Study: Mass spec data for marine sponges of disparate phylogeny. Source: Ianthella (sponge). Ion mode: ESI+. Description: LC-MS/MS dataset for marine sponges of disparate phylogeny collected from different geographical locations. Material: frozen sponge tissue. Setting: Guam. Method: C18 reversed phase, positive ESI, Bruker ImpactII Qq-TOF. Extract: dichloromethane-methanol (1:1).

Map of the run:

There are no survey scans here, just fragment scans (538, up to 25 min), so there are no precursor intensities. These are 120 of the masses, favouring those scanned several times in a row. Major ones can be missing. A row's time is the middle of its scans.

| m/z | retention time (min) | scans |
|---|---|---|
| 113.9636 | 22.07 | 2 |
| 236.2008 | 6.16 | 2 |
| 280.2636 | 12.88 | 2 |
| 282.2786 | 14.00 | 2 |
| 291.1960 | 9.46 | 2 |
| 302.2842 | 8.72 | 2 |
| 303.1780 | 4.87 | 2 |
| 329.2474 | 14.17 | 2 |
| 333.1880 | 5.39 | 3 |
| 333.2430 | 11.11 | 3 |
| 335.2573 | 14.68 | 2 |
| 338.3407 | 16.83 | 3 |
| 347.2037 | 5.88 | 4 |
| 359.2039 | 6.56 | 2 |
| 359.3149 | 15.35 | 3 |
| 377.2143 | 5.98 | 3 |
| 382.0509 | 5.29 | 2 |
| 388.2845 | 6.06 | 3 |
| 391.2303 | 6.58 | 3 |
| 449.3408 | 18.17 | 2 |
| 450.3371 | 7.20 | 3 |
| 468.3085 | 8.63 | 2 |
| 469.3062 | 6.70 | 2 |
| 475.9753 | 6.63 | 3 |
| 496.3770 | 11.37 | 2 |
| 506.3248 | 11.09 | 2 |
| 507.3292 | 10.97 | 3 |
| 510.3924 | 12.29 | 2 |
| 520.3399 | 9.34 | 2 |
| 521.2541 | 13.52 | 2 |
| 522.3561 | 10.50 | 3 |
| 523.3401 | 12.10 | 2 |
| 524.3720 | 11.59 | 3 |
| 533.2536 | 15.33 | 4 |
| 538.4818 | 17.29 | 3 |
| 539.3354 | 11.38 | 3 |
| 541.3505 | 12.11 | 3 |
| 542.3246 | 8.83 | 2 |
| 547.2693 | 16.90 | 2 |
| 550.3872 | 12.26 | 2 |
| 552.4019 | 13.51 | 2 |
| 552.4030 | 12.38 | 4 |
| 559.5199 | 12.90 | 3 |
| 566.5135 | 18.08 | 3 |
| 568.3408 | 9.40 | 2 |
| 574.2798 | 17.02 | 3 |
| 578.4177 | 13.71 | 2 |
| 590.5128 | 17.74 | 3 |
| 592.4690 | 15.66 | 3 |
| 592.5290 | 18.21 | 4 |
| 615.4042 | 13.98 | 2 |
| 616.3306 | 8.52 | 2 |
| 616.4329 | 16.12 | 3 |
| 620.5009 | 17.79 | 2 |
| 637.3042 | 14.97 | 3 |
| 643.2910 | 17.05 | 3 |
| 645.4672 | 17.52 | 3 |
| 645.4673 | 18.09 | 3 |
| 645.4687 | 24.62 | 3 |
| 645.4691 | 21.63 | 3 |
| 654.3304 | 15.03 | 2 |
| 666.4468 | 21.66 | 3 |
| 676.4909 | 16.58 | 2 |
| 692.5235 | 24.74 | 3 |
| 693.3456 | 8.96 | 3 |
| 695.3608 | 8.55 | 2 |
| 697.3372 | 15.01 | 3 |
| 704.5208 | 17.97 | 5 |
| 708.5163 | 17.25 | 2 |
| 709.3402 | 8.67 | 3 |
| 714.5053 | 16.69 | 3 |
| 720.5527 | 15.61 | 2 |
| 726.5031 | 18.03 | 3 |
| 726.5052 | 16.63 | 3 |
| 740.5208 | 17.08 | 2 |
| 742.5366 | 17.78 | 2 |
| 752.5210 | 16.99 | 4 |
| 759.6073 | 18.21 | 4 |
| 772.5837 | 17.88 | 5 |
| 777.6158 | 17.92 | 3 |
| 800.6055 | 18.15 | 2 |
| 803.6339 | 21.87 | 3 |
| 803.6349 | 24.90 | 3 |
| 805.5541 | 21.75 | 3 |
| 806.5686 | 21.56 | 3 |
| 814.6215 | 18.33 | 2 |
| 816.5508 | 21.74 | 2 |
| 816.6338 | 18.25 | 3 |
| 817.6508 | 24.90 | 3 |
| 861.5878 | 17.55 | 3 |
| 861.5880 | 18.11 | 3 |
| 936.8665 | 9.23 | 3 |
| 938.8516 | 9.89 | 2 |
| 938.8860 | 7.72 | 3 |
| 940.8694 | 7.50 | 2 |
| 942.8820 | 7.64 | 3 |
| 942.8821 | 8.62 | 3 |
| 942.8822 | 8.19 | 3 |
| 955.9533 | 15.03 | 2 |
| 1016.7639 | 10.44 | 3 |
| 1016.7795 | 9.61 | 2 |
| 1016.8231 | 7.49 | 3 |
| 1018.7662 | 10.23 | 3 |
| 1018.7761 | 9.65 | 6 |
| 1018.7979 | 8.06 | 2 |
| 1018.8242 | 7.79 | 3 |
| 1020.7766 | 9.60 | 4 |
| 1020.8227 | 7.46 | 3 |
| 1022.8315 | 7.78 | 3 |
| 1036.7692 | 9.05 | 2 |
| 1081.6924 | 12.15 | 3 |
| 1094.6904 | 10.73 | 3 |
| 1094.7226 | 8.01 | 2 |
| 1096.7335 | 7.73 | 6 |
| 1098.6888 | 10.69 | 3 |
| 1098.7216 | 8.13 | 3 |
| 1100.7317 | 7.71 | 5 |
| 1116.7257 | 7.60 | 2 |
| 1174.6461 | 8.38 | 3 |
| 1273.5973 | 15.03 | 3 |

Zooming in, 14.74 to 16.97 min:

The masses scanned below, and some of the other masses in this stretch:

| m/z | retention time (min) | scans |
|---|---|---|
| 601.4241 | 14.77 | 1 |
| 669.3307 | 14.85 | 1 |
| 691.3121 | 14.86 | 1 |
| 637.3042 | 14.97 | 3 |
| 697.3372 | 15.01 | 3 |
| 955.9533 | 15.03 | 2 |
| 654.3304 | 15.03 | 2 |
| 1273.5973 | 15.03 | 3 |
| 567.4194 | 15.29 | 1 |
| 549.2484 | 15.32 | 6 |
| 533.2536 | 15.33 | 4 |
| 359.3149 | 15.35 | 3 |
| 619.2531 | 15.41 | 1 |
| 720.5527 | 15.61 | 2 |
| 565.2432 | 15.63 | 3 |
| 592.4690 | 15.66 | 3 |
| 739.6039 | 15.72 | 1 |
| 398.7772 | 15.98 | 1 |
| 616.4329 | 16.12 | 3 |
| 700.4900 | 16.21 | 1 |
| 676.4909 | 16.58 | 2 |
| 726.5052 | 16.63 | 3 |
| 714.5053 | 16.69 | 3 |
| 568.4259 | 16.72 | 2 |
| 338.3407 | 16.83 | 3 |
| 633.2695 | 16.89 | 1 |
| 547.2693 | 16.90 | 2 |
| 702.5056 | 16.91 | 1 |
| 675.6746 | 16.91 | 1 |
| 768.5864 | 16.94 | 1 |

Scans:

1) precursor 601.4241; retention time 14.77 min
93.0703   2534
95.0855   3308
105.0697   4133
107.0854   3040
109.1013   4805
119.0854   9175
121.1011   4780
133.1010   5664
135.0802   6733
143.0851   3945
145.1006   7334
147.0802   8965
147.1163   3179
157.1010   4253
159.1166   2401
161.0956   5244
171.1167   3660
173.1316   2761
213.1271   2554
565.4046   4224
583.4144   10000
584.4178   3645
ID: The ion is C40H57O4+. (p = 1.00).
Assigned peaks:
- 93.0703: C7H9+
- 95.0855: C7H11+
- 105.0697: C8H9+
- 107.0854: C8H11+
- 109.1013: C8H13+
- 119.0854: C9H11+
- 121.1011: C9H13+
- 133.1010: C10H13+
- 135.0802: C9H11O+
- 143.0851: C11H11+
- 145.1006: C11H13+
- 147.0802: C10H11O+
- 147.1163: C11H15+
- 157.1010: C12H13+
- 159.1166: C12H15+
- 161.0956: C11H13O+
- 171.1167: C13H15+
- 213.1271: C15H17O+
- 565.4046: C40H53O2+ loss of 2 H2O
- 583.4144: C40H55O3+ loss of H2O

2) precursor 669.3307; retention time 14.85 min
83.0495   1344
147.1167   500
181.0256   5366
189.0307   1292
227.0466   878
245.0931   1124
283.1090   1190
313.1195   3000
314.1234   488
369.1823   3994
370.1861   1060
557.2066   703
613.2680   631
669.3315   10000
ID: Best ion formula, uncertain: C34H55O9P2+. (p = 0.57).
Assigned peaks:
- 83.0495: C5H7O+
- 147.1167: C11H15+
- 181.0256: C5H10O5P+
- 189.0307: C7H10O4P+
- 227.0466: C10H12O4P+
- 245.0931: C11H18O4P+
- 283.1090: C14H20O4P+
- 313.1195: C15H22O5P+
- 369.1823: C19H30O5P+
- 557.2066: C26H39O9P2+ loss of C8H16
- 613.2680: C30H47O9P2+ loss of C4H8
- 669.3315: C34H55O9P2+ precursor

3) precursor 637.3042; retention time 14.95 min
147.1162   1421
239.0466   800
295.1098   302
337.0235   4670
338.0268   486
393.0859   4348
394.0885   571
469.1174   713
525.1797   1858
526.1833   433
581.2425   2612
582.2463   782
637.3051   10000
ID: Best ion formula, uncertain: C33H51O8P2+. (p = 0.58).
Assigned peaks:
- 147.1162: C11H15+
- 239.0466: C11H12O4P+
- 295.1098: C15H20O4P+
- 337.0235: C11H15O8P2+
- 393.0859: C15H23O8P2+
- 469.1174: C21H27O8P2+ loss of C12H24
- 525.1797: C25H35O8P2+ loss of C8H16
- 581.2425: C29H43O8P2+ loss of C4H8
- 637.3051: C33H51O8P2+ precursor

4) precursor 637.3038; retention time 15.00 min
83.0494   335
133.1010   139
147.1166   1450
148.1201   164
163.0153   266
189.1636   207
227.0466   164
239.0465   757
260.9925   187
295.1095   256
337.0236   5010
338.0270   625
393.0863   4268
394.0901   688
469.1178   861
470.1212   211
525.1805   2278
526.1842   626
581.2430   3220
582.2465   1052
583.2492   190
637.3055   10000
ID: Best ion formula, uncertain: C33H51O8P2+. (p = 0.58).
Assigned peaks:
- 83.0494: C5H7O+
- 147.1166: C11H15+
- 163.0153: C5H8O4P+
- 189.1636: C14H21+
- 239.0465: C11H12O4P+
- 295.1095: C15H20O4P+
- 337.0236: C11H15O8P2+
- 393.0863: C15H23O8P2+
- 469.1178: C21H27O8P2+ loss of C12H24
- 525.1805: C25H35O8P2+ loss of C8H16
- 581.2430: C29H43O8P2+ loss of C4H8
- 637.3055: C33H51O8P2+ precursor

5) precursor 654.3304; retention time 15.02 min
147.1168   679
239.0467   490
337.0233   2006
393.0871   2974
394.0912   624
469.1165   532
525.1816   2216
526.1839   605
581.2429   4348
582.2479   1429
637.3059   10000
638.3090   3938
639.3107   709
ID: Ranked ion formulas (unconfirmed): C40H45N3NaO4+ 0.29. Neutral losses: NH3 to 637.3059. Fragments with one fitting formula: 147.1168 C11H15+.

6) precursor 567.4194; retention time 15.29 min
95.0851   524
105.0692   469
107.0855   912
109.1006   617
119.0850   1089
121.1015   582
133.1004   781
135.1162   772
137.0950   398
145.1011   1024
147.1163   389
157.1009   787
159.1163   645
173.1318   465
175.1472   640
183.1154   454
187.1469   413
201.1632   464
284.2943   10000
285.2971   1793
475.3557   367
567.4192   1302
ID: Best ion formula, uncertain: C40H55O2+. Much of the strong signal is not assigned to this ion.

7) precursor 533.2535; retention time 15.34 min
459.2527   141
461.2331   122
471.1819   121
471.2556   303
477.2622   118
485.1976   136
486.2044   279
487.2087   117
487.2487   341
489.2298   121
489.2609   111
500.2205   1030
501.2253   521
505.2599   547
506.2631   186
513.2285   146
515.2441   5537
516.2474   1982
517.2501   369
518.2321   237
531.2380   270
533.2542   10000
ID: Best ion formula, uncertain: C33H33N4O3+. (p = 0.60).
Assigned peaks:
- 471.2556: C32H31N4+ loss of CH2O3
- 487.2487: C32H31N4O+ loss of CH2O2
- 500.2205: C32H28N4O2+•
- 505.2599: C32H33N4O2+ loss of CO
- 515.2441: C33H31N4O2+ loss of H2O
- 533.2542: C33H33N4O3+ precursor

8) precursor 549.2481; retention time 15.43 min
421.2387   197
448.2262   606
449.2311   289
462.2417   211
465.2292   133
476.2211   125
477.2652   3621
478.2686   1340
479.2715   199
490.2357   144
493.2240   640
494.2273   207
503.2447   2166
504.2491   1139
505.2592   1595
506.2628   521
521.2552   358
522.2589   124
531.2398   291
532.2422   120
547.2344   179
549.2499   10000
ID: C33H33N4O4+; most likely C33H32N4O4 as [M+H]+. No structure assigned. (p = 0.81). Class: Tetrapyrroles and derivatives.
Candidates for C33H32N4O4 [M+H]+, with the chance of each:
- C=Cc1c(C)c2cc3nc4c5c6nc(cc7[nH]c(cc1[nH]2)c(C)c7CC)C(C)=C6C(=O)OC5(O)C(=O)CCC4C3C: 10%
- C=CC1=C(C)c2cc3[nH]c(c4c5[nH]c(cc6nc(cc1n2)C(C)=C6CC)c(C)c5C(=O)OC4=O)C(CCC=O)C3C (in silico): 9%
- none of these: 81%
Assigned peaks:
- 477.2652: C31H33N4O+ loss of C2O3
- 493.2240: C30H29N4O3+ loss of C3H4O
- 503.2447: C32H31N4O2+ loss of CH2O2
- 505.2592: C32H33N4O2+ loss of CO2
- 521.2552: C32H33N4O3+ loss of CO
- 531.2398: C33H31N4O3+ loss of H2O
- 549.2499: C33H33N4O4+ precursor

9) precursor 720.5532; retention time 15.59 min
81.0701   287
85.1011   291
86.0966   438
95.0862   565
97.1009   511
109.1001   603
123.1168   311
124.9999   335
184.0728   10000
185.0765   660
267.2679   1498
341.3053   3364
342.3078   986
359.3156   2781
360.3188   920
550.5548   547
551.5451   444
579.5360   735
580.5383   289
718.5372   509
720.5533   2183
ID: The ion is C39H79NO8P+. (p = 0.92). Class: Glycerophospholipids. A better scan would help confirm this.
Assigned peaks:
- 86.0966: C5H12N+
- 95.0862: C7H11+
- 97.1009: C7H13+
- 184.0728: C5H15NO4P+
- 267.2679: C18H35O+
- 341.3053: C21H41O3+
- 359.3156: C21H43O4+
- 550.5548: C36H72NO2+ loss of C3H7O6P
- 579.5360: C37H71O4+ loss of C2H8NO4P
- 720.5533: C39H79NO8P+ precursor

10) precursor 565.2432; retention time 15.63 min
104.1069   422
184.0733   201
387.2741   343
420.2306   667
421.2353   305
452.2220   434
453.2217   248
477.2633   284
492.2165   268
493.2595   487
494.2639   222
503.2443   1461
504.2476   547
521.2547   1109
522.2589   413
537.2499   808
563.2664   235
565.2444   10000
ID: Neutral losses: CO to 537.2499, CO2 to 521.2547. Fragments with one fitting formula: 104.1069 C5H14NO+.

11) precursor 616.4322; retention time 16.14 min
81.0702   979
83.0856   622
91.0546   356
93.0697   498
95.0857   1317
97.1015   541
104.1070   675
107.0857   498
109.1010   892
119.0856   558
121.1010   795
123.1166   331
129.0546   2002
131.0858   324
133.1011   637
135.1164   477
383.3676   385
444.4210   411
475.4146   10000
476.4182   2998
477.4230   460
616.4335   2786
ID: The ion is C33H63NO7P+. (p = 0.97). Class: Glycerophospholipids.
Assigned peaks:
- 81.0702: C6H9+
- 83.0856: C6H11+
- 93.0697: C7H9+
- 95.0857: C7H11+
- 97.1015: C7H13+
- 104.1070: C5H14NO+
- 107.0857: C8H11+
- 109.1010: C8H13+
- 119.0856: C9H11+
- 121.1010: C9H13+
- 129.0546: C6H9O3+
- 133.1011: C10H13+
- 135.1164: C10H15+
- 444.4210: C30H54NO+ loss of C3H9O6P
- 475.4146: C31H55O3+ loss of C2H8NO4P
- 616.4335: C33H63NO7P+ precursor

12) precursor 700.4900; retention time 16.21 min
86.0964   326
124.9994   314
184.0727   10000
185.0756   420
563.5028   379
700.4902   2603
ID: [M+H]+ of PC 30:3, C38H70NO8P (rule-based lipid annotation). Sum composition; the individual chains are not resolved.
Assigned peaks:
- 184.0727: C5H15NO4P+
- 700.4902: C38H71NO8P+ precursor

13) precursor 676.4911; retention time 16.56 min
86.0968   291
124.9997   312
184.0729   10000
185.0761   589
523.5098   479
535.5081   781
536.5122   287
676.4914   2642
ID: phosphatidylcholine; PC 28:1; C36H70NO8P; [M+H]+. Only the total of carbons and double bonds is known.
Assigned peaks:
- 184.0729: C5H15NO4P+
- 523.5098: C34H67O3+ loss of C2H4NO5P
- 535.5081: C35H67O3+ loss of CH4NO5P
- 676.4914: C36H71NO8P+ precursor

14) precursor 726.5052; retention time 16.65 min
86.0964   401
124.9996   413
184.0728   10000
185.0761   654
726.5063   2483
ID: Level 3: PC 32:4 | C40H72NO8P | [M+H]+. Sum composition; the individual chains are not resolved.
Assigned peaks:
- 86.0964: C5H12N+
- 124.9996: C2H6O4P+
- 184.0728: C5H15NO4P+
- 726.5063: C40H73NO8P+ precursor

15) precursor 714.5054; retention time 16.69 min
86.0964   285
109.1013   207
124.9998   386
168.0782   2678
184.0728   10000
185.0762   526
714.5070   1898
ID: Best ion formula, uncertain: C39H73NO8P+. (p = 0.88). Class: Glycerophospholipids.
Assigned peaks:
- 168.0782: C5H15NO3P+
- 184.0728: C5H15NO4P+
- 714.5070: C39H73NO8P+ precursor

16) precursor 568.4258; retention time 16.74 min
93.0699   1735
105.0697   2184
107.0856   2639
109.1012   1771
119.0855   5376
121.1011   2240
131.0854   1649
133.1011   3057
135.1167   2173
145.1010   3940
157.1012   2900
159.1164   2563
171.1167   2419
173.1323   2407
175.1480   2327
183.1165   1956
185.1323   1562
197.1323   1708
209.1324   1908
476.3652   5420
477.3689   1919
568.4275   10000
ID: Ranked ion formulas (unconfirmed): C38H54N3O+ 0.16. Fragments with one fitting formula: 173.1323 C13H17+, 171.1167 C13H15+, 159.1164 C12H15+, 157.1012 C12H13+, 145.1010 C11H13+, 135.1167 C10H15+, 133.1011 C10H13+, 131.0854 C10H11+, 121.1011 C9H13+, 119.0855 C9H11+, 109.1012 C8H13+, 107.0856 C8H11+, 105.0697 C8H9+, 93.0699 C7H9+.

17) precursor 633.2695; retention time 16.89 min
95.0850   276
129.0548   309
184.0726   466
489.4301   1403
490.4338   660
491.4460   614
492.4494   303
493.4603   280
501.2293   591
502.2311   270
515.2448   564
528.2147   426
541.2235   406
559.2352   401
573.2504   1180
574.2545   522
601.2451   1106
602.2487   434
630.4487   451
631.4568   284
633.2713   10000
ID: Neutral losses: CH4O to 601.2451, C2H4O2 to 573.2504, C5H8O4 to 501.2293. Fragments with one fitting formula: 95.0850 C7H11+.

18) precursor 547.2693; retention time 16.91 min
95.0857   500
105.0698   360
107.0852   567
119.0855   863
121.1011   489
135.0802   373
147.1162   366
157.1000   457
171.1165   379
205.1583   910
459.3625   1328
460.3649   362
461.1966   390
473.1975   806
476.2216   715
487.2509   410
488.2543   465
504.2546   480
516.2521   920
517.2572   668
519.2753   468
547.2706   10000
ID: Neutral losses: CO to 519.2753, CH2O to 517.2572, C2H4O2 to 487.2509. Fragments with one fitting formula: 171.1165 C13H15+, 147.1162 C11H15+, 121.1011 C9H13+, 119.0855 C9H11+, 107.0852 C8H11+, 105.0698 C8H9+, 95.0857 C7H11+.

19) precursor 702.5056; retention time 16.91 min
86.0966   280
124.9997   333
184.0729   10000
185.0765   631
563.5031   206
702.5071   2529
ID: Lipid: PC 30:2 (C38H72NO8P, [M+H]+).
Assigned peaks:
- 184.0729: C5H15NO4P+
- 702.5071: C38H73NO8P+ precursor

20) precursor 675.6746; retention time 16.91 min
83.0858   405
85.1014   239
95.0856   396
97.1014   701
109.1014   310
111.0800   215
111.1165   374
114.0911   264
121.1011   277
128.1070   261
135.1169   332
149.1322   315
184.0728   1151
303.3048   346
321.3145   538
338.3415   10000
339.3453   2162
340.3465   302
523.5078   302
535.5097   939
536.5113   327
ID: The ion is C44H87N2O2+. (p = 0.99). Class: Fatty Acyls.
Assigned peaks:
- 83.0858: C6H11+
- 97.1014: C7H13+
- 321.3145: C22H41O+
- 338.3415: C22H44NO+

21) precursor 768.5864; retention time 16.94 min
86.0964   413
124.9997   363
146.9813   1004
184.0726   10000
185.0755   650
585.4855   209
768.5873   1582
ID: The ion is C44H83NO7P+. (p = 0.96). Class: Glycerophospholipids.
Assigned peaks:
- 86.0964: C5H12N+
- 184.0726: C5H15NO4P+
- 768.5873: C44H83NO7P+ precursor

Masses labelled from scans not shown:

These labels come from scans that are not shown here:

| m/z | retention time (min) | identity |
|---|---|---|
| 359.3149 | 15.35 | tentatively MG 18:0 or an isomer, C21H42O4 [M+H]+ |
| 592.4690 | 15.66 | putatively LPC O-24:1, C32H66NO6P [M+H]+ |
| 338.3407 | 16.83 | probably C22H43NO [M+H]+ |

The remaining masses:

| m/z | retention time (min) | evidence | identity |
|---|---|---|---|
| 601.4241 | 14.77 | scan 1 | C40H57O4+ |
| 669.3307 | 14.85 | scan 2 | tentatively C34H55O9P2+ |
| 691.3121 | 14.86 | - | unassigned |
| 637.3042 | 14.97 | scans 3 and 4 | tentatively C33H51O8P2+ |
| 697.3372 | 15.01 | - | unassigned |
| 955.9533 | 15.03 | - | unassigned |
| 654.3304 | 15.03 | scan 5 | unassigned |
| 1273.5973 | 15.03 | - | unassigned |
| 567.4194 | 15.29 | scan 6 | tentatively C40H55O2+ (the spectrum may be mixed) |
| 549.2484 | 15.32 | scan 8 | probably C33H32N4O4 [M+H]+ |
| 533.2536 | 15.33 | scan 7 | tentatively C33H33N4O3+ |
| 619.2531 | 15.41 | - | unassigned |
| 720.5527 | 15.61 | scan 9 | probably C39H79NO8P+ |
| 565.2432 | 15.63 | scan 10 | unassigned |
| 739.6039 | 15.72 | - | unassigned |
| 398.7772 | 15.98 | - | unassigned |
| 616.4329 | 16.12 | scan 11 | C33H63NO7P+ |
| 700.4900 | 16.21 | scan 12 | PC 30:3, C38H70NO8P [M+H]+ |
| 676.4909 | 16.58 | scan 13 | PC 28:1, C36H70NO8P [M+H]+ |
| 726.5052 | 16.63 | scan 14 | PC 32:4, C40H72NO8P [M+H]+ |
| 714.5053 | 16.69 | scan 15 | tentatively C39H73NO8P+ |
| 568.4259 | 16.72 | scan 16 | unassigned |
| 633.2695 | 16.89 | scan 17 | unassigned |
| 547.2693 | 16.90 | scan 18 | unassigned |
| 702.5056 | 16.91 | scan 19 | PC 30:2, C38H72NO8P [M+H]+ |
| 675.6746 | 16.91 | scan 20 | C44H87N2O2+ |
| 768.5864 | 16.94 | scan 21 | C44H83NO7P+ |